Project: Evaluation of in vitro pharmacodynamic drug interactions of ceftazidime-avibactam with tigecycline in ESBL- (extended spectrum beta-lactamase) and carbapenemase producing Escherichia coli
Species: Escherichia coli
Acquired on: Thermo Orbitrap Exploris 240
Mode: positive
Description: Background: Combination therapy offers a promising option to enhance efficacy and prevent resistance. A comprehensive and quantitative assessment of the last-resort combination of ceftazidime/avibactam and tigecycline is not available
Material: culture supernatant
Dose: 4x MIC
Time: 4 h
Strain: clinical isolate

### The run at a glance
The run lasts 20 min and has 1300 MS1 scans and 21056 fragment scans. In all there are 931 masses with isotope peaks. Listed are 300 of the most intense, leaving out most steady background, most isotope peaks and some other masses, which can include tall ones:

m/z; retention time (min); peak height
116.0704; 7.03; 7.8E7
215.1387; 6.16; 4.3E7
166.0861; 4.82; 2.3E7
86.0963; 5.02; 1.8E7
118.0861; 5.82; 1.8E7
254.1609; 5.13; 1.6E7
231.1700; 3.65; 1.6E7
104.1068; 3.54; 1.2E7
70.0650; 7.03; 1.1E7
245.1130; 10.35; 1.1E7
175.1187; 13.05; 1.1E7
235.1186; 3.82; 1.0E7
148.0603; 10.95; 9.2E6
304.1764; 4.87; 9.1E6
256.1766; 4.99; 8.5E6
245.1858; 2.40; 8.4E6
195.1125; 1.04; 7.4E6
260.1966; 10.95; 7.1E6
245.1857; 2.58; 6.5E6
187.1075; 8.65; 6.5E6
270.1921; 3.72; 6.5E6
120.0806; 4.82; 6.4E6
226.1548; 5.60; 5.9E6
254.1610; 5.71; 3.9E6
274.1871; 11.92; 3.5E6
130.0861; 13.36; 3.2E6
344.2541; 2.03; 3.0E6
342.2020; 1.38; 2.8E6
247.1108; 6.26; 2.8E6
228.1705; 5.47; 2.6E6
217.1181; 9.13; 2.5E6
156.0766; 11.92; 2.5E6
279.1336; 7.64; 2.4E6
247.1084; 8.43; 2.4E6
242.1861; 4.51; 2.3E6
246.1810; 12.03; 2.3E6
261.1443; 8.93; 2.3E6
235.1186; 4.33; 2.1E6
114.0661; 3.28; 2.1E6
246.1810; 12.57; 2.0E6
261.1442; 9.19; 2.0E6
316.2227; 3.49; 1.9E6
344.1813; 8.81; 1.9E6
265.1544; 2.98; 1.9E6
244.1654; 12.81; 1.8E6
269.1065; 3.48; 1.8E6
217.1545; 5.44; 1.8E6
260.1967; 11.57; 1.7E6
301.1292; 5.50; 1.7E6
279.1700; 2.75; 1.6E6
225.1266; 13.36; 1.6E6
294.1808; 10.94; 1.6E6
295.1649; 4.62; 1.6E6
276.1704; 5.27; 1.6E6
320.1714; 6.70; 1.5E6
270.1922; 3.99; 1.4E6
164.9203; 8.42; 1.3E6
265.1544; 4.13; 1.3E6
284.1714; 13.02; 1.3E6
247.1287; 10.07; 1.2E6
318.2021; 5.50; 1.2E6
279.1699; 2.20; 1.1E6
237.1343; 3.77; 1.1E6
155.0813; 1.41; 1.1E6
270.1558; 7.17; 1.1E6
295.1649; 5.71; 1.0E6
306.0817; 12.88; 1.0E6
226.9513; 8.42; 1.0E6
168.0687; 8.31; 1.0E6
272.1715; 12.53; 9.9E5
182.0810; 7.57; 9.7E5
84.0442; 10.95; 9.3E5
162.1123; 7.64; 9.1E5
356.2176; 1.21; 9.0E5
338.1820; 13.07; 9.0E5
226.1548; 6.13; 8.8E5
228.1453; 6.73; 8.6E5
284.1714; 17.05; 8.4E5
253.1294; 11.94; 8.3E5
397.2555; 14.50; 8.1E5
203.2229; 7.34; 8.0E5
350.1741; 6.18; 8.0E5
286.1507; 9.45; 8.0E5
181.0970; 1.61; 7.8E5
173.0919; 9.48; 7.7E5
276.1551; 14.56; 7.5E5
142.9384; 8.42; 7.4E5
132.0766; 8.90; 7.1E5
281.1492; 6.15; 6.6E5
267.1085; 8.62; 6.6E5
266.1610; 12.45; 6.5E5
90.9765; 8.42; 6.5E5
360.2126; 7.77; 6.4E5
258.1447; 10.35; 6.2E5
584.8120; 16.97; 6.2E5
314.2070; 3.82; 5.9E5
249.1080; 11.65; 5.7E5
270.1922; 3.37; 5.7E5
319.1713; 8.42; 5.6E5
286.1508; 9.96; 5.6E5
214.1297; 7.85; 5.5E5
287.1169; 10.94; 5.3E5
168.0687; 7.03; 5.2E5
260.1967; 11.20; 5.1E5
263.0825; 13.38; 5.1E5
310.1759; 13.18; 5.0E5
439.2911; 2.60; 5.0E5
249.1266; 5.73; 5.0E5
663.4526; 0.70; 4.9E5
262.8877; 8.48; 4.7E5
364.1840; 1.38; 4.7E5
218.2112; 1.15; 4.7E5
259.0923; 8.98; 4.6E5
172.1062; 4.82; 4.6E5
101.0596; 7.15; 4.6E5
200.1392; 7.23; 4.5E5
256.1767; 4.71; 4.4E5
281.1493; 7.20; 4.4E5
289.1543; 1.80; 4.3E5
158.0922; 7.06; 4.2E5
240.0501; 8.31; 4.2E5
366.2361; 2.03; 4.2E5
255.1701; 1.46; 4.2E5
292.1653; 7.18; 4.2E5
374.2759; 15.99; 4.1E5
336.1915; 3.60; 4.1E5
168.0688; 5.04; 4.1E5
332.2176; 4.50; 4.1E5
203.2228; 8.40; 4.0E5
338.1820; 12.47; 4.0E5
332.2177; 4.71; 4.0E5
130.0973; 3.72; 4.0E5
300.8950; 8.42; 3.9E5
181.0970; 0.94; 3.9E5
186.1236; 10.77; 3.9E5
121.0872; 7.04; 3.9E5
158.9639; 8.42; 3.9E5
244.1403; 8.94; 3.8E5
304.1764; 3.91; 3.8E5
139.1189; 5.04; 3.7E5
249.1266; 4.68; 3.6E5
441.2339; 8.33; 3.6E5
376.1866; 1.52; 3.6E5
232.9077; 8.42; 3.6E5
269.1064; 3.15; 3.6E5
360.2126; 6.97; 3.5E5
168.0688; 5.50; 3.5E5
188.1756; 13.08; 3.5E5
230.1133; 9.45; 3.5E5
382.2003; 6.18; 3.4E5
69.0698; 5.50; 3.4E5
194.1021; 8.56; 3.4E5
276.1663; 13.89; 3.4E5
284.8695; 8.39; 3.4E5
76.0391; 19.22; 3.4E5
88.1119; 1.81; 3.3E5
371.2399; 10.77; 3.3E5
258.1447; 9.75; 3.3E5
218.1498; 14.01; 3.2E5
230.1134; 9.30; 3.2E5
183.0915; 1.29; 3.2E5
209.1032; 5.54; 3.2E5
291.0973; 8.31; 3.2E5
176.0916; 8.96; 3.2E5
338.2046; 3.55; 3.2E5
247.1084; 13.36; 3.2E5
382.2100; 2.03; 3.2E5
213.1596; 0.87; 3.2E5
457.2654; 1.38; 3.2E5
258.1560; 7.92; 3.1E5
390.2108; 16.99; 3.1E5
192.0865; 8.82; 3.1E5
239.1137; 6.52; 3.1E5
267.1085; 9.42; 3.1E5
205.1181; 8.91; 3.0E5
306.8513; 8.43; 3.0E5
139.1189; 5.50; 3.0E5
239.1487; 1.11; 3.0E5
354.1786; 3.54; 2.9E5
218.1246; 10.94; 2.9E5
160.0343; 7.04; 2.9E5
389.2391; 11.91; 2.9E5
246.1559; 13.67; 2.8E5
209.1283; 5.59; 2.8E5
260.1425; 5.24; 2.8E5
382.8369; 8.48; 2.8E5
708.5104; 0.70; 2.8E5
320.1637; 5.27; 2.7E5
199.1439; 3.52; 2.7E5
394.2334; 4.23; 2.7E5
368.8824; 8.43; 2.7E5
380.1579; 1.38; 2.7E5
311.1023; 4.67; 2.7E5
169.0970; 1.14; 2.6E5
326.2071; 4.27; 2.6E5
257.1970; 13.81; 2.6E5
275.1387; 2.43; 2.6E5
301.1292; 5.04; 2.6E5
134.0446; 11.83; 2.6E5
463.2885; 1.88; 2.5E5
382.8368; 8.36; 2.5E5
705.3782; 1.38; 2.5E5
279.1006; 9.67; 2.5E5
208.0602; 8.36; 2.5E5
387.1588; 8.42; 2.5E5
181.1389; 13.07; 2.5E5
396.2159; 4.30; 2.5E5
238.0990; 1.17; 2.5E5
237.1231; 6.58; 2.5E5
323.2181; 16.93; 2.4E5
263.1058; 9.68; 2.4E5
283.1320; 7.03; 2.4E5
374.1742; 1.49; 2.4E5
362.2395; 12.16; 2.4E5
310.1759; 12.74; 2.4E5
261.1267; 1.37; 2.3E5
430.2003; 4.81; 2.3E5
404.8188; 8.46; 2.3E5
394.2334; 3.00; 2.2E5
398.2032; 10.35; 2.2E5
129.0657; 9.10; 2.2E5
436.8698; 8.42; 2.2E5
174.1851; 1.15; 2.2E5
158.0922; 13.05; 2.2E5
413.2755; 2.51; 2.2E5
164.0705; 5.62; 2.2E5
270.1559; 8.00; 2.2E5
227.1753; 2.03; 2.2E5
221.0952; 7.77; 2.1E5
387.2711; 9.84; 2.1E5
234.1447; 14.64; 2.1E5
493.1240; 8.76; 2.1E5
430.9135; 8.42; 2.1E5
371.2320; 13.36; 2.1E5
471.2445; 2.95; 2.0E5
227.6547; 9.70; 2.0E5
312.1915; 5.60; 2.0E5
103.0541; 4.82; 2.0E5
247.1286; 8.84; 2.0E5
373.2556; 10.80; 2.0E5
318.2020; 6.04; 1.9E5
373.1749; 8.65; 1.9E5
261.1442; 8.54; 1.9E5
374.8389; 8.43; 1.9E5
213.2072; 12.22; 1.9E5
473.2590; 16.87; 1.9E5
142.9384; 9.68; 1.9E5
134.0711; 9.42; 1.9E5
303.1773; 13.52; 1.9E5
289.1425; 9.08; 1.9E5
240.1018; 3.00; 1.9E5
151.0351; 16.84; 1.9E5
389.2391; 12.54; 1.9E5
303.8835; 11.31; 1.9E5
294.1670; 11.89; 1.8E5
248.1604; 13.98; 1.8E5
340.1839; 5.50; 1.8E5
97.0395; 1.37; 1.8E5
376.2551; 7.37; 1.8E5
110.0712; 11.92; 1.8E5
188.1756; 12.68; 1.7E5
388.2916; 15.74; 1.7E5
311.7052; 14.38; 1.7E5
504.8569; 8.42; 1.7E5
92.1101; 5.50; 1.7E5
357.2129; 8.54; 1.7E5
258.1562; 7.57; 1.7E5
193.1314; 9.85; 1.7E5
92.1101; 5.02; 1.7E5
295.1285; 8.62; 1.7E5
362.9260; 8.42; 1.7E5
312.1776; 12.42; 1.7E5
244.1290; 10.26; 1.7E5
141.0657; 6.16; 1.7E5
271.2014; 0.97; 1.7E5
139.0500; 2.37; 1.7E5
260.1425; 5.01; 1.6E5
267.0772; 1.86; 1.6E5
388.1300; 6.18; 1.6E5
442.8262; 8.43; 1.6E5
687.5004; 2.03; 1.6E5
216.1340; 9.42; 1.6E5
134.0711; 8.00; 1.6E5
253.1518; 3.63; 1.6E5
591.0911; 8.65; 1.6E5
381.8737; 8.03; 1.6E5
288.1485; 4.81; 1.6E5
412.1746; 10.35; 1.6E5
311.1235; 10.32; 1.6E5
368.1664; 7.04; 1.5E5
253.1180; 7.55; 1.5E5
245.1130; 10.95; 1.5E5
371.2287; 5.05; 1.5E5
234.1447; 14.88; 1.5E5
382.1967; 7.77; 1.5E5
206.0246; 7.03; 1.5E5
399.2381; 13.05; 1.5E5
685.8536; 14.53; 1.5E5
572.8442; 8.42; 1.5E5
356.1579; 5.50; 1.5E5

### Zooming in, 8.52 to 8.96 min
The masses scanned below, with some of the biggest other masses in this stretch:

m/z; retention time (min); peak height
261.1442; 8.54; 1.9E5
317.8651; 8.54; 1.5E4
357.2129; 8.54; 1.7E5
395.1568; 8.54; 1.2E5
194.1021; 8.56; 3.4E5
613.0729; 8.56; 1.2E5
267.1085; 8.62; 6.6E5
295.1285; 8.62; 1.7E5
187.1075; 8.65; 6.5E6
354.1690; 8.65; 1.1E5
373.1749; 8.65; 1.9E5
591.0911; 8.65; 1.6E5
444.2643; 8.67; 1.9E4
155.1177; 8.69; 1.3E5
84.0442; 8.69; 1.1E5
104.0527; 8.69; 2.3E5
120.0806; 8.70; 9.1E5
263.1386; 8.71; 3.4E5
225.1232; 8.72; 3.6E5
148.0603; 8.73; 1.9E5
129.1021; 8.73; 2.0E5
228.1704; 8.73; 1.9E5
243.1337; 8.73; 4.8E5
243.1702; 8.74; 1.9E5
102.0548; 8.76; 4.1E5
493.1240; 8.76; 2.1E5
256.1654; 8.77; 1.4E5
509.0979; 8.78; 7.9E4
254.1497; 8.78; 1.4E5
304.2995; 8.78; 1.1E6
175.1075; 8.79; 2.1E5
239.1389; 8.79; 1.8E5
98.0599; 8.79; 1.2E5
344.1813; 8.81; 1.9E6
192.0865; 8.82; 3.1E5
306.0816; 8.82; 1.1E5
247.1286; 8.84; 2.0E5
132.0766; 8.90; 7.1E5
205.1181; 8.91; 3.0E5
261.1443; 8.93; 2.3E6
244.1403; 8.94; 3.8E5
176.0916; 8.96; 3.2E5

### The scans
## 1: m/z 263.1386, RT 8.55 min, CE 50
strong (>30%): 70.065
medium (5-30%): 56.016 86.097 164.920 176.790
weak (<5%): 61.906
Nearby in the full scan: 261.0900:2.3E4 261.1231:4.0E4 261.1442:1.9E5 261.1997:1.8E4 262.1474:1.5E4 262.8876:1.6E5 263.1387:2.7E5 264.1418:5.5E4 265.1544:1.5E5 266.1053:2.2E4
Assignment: Ion C14H19N2O3+, likely [M+H]+ of C14H18N2O3; structure open. Estimated probability 0.97.
Peaks: m/z 70.065 C4H8N+; m/z 86.097 C5H12N+
Ranked candidates for C14H18N2O3 [M+H]+: Prolylyphenylalanine, O=C(O)C(Cc1ccccc1)NC(=O)C1CCCN1 (0.30); something else (0.70)

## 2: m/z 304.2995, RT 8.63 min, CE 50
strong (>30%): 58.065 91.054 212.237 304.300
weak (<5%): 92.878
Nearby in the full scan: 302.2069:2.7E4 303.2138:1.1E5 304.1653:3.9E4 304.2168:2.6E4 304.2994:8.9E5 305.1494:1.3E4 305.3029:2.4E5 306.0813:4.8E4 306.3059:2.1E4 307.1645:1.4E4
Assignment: Benzododecinium, CCCCCCCCCCCC[N+](C)(C)Cc1ccccc1 or a close isomer (C21H38N, [M]+). Estimated probability 0.97.
Peaks: m/z 58.065 C3H8N+; m/z 91.054 C7H7+; m/z 212.237 C14H30N+ loss of C7H8; m/z 304.300 C21H38N+ (precursor)

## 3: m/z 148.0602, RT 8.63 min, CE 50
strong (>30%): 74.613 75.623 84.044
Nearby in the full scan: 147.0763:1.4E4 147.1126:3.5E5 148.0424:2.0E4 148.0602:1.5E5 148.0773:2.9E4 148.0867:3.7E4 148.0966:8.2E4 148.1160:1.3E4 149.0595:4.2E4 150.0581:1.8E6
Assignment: Ion C5H10NO4+, likely [M+H]+ of C5H9NO4; structure open. This scan alone may not settle the call. Estimated probability 0.75. The spectrum may be mixed.
Peaks: m/z 84.044 C4H6NO+ loss of CH2O2 + H2O
Ranked candidates for C5H9NO4 [M+H]+: glutamic acid, NC(CCC(=O)O)C(=O)O (0.29); 4-Hydroxyglutamate semialdehyde, NC(CC(O)C=O)C(=O)O (0.03); something else (0.68)

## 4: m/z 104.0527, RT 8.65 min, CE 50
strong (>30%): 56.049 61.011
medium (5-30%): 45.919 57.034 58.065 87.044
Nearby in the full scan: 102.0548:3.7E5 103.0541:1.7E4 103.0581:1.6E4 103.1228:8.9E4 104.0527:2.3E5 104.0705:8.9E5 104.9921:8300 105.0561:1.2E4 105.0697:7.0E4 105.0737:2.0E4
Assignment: Ion formula C4H10NS+; adduct and structure open. Possibly formed in the source. Estimated probability 1.00.
Peaks: m/z 56.049 C3H6N+ loss of CH4S; m/z 58.065 C3H8N+ loss of CH2S; m/z 61.011 C2H5S+ loss of C2H5N

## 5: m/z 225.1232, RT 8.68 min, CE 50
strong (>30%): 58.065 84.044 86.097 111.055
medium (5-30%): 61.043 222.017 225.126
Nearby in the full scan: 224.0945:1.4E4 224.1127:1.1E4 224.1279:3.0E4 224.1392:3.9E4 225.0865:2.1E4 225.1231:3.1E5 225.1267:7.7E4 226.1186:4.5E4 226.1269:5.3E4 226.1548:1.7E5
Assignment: Ion formula C11H17N2O3+; adduct and structure open. Estimated probability 0.99.
Peaks: m/z 58.065 C3H8N+; m/z 84.044 C4H6NO+; m/z 86.097 C5H12N+; m/z 111.055 C5H7N2O+; m/z 225.126 C11H17N2O3+ (precursor)

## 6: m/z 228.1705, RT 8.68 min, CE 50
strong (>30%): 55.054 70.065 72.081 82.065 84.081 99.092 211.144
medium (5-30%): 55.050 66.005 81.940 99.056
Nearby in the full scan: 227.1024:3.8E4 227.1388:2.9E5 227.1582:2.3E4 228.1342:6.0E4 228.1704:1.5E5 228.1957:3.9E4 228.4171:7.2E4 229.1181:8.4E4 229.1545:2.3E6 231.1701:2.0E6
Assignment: Ion formula C11H22N3O2+; adduct and structure open. Estimated probability 0.96.
Peaks: m/z 55.054 C4H7+; m/z 70.065 C4H8N+; m/z 72.081 C4H10N+; m/z 82.065 C5H8N+; m/z 84.081 C5H10N+; m/z 99.056 C4H7N2O+; m/z 99.092 C5H11N2+; m/z 211.144 C11H19N2O2+ loss of NH3

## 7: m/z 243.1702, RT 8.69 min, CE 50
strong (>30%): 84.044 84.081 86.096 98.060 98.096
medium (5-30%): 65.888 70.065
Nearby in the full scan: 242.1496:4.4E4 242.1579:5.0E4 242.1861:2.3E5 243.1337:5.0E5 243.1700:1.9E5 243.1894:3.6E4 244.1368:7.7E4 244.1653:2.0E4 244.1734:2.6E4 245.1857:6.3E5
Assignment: Ion formula C12H23N2O3+; adduct and structure open. Estimated probability 0.96.
Peaks: m/z 70.065 C4H8N+; m/z 84.044 C4H6NO+; m/z 84.081 C5H10N+; m/z 86.096 C5H12N+; m/z 98.060 C5H8NO+; m/z 98.096 C6H12N+

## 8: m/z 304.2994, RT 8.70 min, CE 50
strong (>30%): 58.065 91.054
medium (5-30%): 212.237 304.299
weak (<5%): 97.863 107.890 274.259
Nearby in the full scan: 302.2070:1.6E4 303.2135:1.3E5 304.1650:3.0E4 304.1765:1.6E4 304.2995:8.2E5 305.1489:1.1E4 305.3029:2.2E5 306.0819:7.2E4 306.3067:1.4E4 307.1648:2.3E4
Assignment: Ion formula C21H38N+; adduct and structure open. Estimated probability 1.00. Likely class: Benzene and substituted derivatives.
Peaks: m/z 58.065 C3H8N+; m/z 91.054 C7H7+; m/z 212.237 C14H30N+ loss of C7H8; m/z 304.299 C21H38N+ (precursor)

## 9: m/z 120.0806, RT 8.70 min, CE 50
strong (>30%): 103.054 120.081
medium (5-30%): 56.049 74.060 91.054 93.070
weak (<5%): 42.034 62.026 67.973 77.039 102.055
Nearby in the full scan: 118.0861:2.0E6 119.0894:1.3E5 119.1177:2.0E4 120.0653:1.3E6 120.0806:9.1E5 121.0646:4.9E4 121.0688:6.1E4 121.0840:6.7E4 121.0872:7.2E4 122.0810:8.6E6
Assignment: Ion formula C8H10N+; adduct and structure open. Possibly formed in the source. Estimated probability 1.00.
Peaks: m/z 42.034 C2H4N+ loss of C6H6; m/z 56.049 C3H6N+ loss of C5H4; m/z 77.039 C6H5+ loss of C2H5N; m/z 91.054 C7H7+ loss of CH3N; m/z 93.070 C7H9+ loss of HCN; m/z 103.054 C8H7+ loss of NH3; m/z 120.081 C8H10N+ (precursor)

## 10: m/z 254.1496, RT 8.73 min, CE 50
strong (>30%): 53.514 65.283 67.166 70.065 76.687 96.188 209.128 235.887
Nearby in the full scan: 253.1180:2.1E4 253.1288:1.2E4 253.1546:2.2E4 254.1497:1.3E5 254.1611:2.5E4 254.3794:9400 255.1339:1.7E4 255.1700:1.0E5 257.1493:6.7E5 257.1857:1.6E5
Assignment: Ion formula C12H20N3O3+; adduct and structure open. This scan alone may not settle the call. Much of the strong signal is not assigned to this ion.

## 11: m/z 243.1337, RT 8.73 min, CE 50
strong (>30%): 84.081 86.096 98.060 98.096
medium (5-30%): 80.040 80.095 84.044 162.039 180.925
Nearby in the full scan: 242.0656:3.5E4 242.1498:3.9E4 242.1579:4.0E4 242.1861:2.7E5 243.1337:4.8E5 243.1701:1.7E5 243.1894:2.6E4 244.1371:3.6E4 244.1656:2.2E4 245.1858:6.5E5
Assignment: Ion formula C11H19N2O4+; adduct and structure open. Estimated probability 0.99.
Peaks: m/z 84.044 C4H6NO+; m/z 84.081 C5H10N+; m/z 86.096 C5H12N+; m/z 98.060 C5H8NO+; m/z 98.096 C6H12N+

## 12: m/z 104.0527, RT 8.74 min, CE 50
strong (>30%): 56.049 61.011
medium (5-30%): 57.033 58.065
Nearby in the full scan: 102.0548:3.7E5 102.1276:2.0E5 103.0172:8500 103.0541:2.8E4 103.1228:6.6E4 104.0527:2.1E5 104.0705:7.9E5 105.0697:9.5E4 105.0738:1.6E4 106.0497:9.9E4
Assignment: Ion formula C4H10NS+; adduct and structure open. Possibly formed in the source. Estimated probability 1.00.
Peaks: m/z 56.049 C3H6N+ loss of CH4S; m/z 58.065 C3H8N+ loss of CH2S; m/z 61.011 C2H5S+ loss of C2H5N

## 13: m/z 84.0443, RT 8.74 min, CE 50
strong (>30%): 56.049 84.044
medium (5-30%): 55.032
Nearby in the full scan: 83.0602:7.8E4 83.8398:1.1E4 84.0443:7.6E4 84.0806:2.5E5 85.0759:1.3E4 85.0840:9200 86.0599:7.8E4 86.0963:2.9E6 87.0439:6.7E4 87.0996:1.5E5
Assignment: Ion formula C4H6NO+; adduct and structure open. Possibly formed in the source. Estimated probability 0.96.
Peaks: m/z 56.049 C3H6N+ loss of CO; m/z 84.044 C4H6NO+ (precursor)

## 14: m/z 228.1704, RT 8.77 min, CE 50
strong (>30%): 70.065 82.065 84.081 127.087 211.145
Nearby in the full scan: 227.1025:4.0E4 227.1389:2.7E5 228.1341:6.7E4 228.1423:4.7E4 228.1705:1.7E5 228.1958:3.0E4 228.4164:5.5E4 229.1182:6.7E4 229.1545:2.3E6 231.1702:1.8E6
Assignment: Ion formula C11H22N3O2+; adduct and structure open. Estimated probability 0.90.
Peaks: m/z 70.065 C4H8N+; m/z 82.065 C5H8N+; m/z 84.081 C5H10N+; m/z 127.087 C6H11N2O+; m/z 211.145 C11H19N2O2+ loss of NH3

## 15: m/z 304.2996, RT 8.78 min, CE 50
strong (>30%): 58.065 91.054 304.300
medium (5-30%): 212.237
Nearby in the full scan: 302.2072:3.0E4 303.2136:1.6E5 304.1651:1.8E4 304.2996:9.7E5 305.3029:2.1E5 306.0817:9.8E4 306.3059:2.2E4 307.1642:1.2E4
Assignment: Benzododecinium, CCCCCCCCCCCC[N+](C)(C)Cc1ccccc1 or a close isomer (C21H38N, [M]+). Estimated probability 0.97. Likely class: Benzene and substituted derivatives.
Peaks: m/z 58.065 C3H8N+; m/z 91.054 C7H7+; m/z 212.237 C14H30N+ loss of C7H8; m/z 304.300 C21H38N+ (precursor)

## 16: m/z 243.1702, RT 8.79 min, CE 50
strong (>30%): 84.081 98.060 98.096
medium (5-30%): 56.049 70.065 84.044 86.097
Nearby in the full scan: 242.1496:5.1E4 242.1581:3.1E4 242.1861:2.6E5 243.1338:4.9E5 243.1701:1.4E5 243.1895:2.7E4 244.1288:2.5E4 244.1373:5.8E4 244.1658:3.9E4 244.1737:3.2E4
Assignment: Ion formula C12H23N2O3+; adduct and structure open. Estimated probability 0.96.
Peaks: m/z 56.049 C3H6N+; m/z 70.065 C4H8N+; m/z 84.044 C4H6NO+; m/z 84.081 C5H10N+; m/z 86.097 C5H12N+; m/z 98.060 C5H8NO+; m/z 98.096 C6H12N+

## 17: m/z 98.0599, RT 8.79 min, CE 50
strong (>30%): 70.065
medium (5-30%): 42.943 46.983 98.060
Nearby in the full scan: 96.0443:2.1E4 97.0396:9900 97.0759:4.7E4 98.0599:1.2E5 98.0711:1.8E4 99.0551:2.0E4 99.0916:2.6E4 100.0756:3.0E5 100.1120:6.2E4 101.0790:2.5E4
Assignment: Ion formula C5H8NO+; adduct and structure open. Estimated probability 1.00.
Peaks: m/z 70.065 C4H8N+ loss of CO; m/z 98.060 C5H8NO+ (precursor)

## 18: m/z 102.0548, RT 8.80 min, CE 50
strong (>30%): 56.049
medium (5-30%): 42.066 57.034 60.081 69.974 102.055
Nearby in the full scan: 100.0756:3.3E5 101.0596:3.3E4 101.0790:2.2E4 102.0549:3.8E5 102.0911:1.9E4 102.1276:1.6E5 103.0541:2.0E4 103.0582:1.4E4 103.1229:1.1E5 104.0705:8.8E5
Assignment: Ion formula C4H8NO2+; adduct and structure open. Possibly formed in the source. Estimated probability 1.00.
Peaks: m/z 56.049 C3H6N+ loss of CH2O2; m/z 57.034 C3H5O+ loss of CH3NO; m/z 102.055 C4H8NO2+ (precursor)

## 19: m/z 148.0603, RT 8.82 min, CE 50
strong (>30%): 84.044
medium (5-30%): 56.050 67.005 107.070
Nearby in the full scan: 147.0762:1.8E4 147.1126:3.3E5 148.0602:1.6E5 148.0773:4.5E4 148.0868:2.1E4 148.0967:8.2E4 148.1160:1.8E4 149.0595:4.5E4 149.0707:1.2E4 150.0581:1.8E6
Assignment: Ion C5H10NO4+, likely [M+H]+ of C5H9NO4; structure open. Estimated probability 0.83. The spectrum may be mixed.
Peaks: m/z 56.050 C3H6N+ loss of C2H4O4; m/z 67.005 C3HNO+•; m/z 84.044 C4H6NO+ loss of CH2O2 + H2O
Ranked candidates for C5H9NO4 [M+H]+: glutamic acid, NC(CCC(=O)O)C(=O)O (0.32); 4-Hydroxyglutamate semialdehyde, NC(CC(O)C=O)C(=O)O (0.04); something else (0.64)

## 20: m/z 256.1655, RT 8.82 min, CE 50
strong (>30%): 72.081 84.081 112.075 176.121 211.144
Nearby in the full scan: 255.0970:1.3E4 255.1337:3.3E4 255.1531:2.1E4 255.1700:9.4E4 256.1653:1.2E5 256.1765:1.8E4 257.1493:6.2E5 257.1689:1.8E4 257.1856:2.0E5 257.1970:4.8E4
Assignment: Ion formula C12H22N3O3+; adduct and structure open. This scan alone may not settle the call. Estimated probability 0.97.
Peaks: m/z 72.081 C4H10N+; m/z 84.081 C5H10N+; m/z 112.075 C6H10NO+; m/z 211.144 C11H19N2O2+ loss of CH3NO

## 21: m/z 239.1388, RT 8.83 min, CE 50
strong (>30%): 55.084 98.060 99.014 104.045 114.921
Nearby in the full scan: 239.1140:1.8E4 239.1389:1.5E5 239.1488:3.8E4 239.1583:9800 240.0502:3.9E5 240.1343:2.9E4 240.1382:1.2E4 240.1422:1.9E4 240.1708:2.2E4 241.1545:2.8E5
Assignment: Ion formula C12H19N2O3+; adduct and structure open. This scan alone may not settle the call. Much of the strong signal is not assigned to this ion.

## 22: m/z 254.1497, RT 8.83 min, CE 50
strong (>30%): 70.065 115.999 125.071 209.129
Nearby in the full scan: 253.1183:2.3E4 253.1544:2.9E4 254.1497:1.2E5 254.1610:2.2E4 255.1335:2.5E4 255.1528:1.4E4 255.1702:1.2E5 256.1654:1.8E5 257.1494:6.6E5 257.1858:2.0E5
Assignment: Ion formula C12H20N3O3+; adduct and structure open. This scan alone may not settle the call. Estimated probability 0.90.
Peaks: m/z 70.065 C4H8N+; m/z 125.071 C6H9N2O+; m/z 209.129 C11H17N2O2+ loss of CH3NO

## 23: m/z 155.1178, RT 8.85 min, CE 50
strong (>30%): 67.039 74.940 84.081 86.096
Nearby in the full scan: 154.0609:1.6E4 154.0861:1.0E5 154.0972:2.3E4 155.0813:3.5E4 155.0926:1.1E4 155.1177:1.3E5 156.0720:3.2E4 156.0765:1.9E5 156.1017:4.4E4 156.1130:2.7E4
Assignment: Ion formula C8H15N2O+; adduct and structure open. Estimated probability 0.98.
Peaks: m/z 84.081 C5H10N+ loss of C3H5NO; m/z 86.096 C5H12N+ loss of C3H3NO

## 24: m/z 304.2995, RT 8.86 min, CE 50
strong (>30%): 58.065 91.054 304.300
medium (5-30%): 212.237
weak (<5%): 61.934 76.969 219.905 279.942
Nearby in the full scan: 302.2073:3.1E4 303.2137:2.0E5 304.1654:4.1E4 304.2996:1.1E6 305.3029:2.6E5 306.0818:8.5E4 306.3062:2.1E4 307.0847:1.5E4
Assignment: Ion formula C21H38N+; adduct and structure open. Estimated probability 1.00.
Peaks: m/z 58.065 C3H8N+; m/z 91.054 C7H7+; m/z 212.237 C14H30N+ loss of C7H8; m/z 304.300 C21H38N+ (precursor)

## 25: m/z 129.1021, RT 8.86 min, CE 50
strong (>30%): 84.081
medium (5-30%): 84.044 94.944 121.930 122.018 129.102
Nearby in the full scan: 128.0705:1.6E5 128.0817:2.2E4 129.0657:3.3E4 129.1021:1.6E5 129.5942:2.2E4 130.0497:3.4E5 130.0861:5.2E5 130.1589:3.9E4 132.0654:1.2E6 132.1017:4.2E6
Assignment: Ion C6H13N2O+, likely [M+H]+ of C6H12N2O; structure open. Estimated probability 0.73.
Peaks: m/z 84.044 C4H6NO+ loss of C2H7N; m/z 84.081 C5H10N+ loss of CH3NO; m/z 129.102 C6H13N2O+ (precursor)
Ranked candidates for C6H12N2O [M+H]+: NC1CCCCNC1=O (0.25); something else (0.75)

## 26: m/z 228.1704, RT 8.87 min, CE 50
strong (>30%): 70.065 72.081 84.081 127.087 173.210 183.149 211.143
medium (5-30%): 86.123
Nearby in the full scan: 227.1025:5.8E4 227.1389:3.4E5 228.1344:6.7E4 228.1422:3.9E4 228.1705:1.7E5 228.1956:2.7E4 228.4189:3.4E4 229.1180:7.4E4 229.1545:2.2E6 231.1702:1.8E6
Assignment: Ion formula C11H22N3O2+; adduct and structure open. Estimated probability 0.97.
Peaks: m/z 70.065 C4H8N+; m/z 72.081 C4H10N+; m/z 84.081 C5H10N+; m/z 127.087 C6H11N2O+; m/z 183.149 C10H19N2O+ loss of CH3NO; m/z 211.143 C11H19N2O2+ loss of NH3

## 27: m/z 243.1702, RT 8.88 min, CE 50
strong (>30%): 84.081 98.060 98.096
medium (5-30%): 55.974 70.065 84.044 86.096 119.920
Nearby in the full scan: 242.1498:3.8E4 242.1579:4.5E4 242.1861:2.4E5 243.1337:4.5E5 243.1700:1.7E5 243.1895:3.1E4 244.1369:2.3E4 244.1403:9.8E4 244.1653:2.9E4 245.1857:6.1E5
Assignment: Ion formula C12H23N2O3+; adduct and structure open. Estimated probability 0.96.
Peaks: m/z 70.065 C4H8N+; m/z 84.044 C4H6NO+; m/z 84.081 C5H10N+; m/z 86.096 C5H12N+; m/z 98.060 C5H8NO+; m/z 98.096 C6H12N+

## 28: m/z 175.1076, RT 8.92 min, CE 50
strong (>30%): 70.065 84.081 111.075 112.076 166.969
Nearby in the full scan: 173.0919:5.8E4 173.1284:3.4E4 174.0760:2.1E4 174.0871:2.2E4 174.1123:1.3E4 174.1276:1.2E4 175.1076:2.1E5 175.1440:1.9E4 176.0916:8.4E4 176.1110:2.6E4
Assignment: Ion C7H15N2O3+, likely [M+H]+ of C7H14N2O3; structure open. Estimated probability 0.89.
Peaks: m/z 70.065 C4H8N+; m/z 84.081 C5H10N+ loss of C2H5NO3; m/z 112.076 C6H10NO+ loss of CH5NO2
Ranked candidates for C7H14N2O3 [M+H]+: N-epsilon-Formyl-L-lysine, NC(CCCCNC=O)C(=O)O (0.15); 2,5-diamino-6-oxoheptanoic acid, CC(=O)C(N)CCC(N)C(=O)O (0.04); something else (0.81)

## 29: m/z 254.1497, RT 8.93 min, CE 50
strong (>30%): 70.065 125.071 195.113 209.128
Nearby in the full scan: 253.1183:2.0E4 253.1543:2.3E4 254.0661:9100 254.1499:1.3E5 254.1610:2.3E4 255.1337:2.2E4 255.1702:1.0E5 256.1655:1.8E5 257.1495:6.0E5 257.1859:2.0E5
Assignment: Best ion formula, uncertain: C12H20N3O3+. Estimated probability 0.70.
Peaks: m/z 70.065 C4H8N+; m/z 125.071 C6H9N2O+; m/z 195.113 C10H15N2O2+ loss of C2H5NO; m/z 209.128 C11H17N2O2+ loss of CH3NO

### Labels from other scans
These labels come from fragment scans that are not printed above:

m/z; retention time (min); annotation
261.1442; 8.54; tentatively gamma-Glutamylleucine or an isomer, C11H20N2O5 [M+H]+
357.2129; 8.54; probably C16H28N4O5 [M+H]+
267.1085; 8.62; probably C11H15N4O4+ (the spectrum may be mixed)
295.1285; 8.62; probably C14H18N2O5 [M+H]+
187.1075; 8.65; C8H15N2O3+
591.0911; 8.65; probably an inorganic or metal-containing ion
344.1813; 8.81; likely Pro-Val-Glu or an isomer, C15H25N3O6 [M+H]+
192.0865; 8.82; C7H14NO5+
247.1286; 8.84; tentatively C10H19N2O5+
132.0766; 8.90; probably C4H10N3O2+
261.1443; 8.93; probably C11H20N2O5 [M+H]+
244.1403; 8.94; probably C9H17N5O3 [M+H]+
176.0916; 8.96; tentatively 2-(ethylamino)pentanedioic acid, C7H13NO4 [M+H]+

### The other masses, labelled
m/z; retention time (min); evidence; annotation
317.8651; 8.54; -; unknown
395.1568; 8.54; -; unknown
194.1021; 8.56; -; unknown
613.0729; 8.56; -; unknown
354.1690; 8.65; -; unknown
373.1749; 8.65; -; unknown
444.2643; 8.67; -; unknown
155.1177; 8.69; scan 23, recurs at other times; C8H15N2O+ (perhaps background, or a peak's tail)
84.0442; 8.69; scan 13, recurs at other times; probably C4H6NO+ (perhaps background, or a peak's tail)
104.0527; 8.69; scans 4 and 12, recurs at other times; C4H10NS+ (perhaps background, or a peak's tail)
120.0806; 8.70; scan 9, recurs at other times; C8H10N+ (perhaps background, or a peak's tail)
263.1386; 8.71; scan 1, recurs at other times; probably C14H18N2O3 [M+H]+ (perhaps background, or a peak's tail)
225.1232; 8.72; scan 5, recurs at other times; C11H17N2O3+ (perhaps background, or a peak's tail)
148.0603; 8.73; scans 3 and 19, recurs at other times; probably C5H9NO4 [M+H]+ (the spectrum may be mixed) (perhaps background, or a peak's tail)
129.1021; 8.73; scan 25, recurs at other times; probably C6H12N2O [M+H]+ (perhaps background, or a peak's tail)
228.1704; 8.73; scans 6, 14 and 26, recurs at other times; C11H22N3O2+ (perhaps background, or a peak's tail)
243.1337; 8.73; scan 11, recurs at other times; C11H19N2O4+ (perhaps background, or a peak's tail)
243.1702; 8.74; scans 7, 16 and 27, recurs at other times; C12H23N2O3+ (perhaps background, or a peak's tail)
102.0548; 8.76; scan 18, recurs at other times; C4H8NO2+ (perhaps background, or a peak's tail)
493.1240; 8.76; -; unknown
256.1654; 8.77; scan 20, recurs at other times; probably C12H22N3O3+ (perhaps background, or a peak's tail)
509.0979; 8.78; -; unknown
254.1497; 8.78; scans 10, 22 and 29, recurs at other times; probably C12H20N3O3+ (the spectrum may be mixed) (perhaps background, or a peak's tail)
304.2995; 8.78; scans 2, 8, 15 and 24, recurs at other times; Benzododecinium or an isomer, C21H38N [M]+, usually a lab contaminant (perhaps background, or a peak's tail)
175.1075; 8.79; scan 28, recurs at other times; probably C7H14N2O3 [M+H]+ (perhaps background, or a peak's tail)
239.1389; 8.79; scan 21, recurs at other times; probably C12H19N2O3+ (the spectrum may be mixed) (perhaps background, or a peak's tail)
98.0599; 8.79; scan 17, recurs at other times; C5H8NO+ (perhaps background, or a peak's tail)
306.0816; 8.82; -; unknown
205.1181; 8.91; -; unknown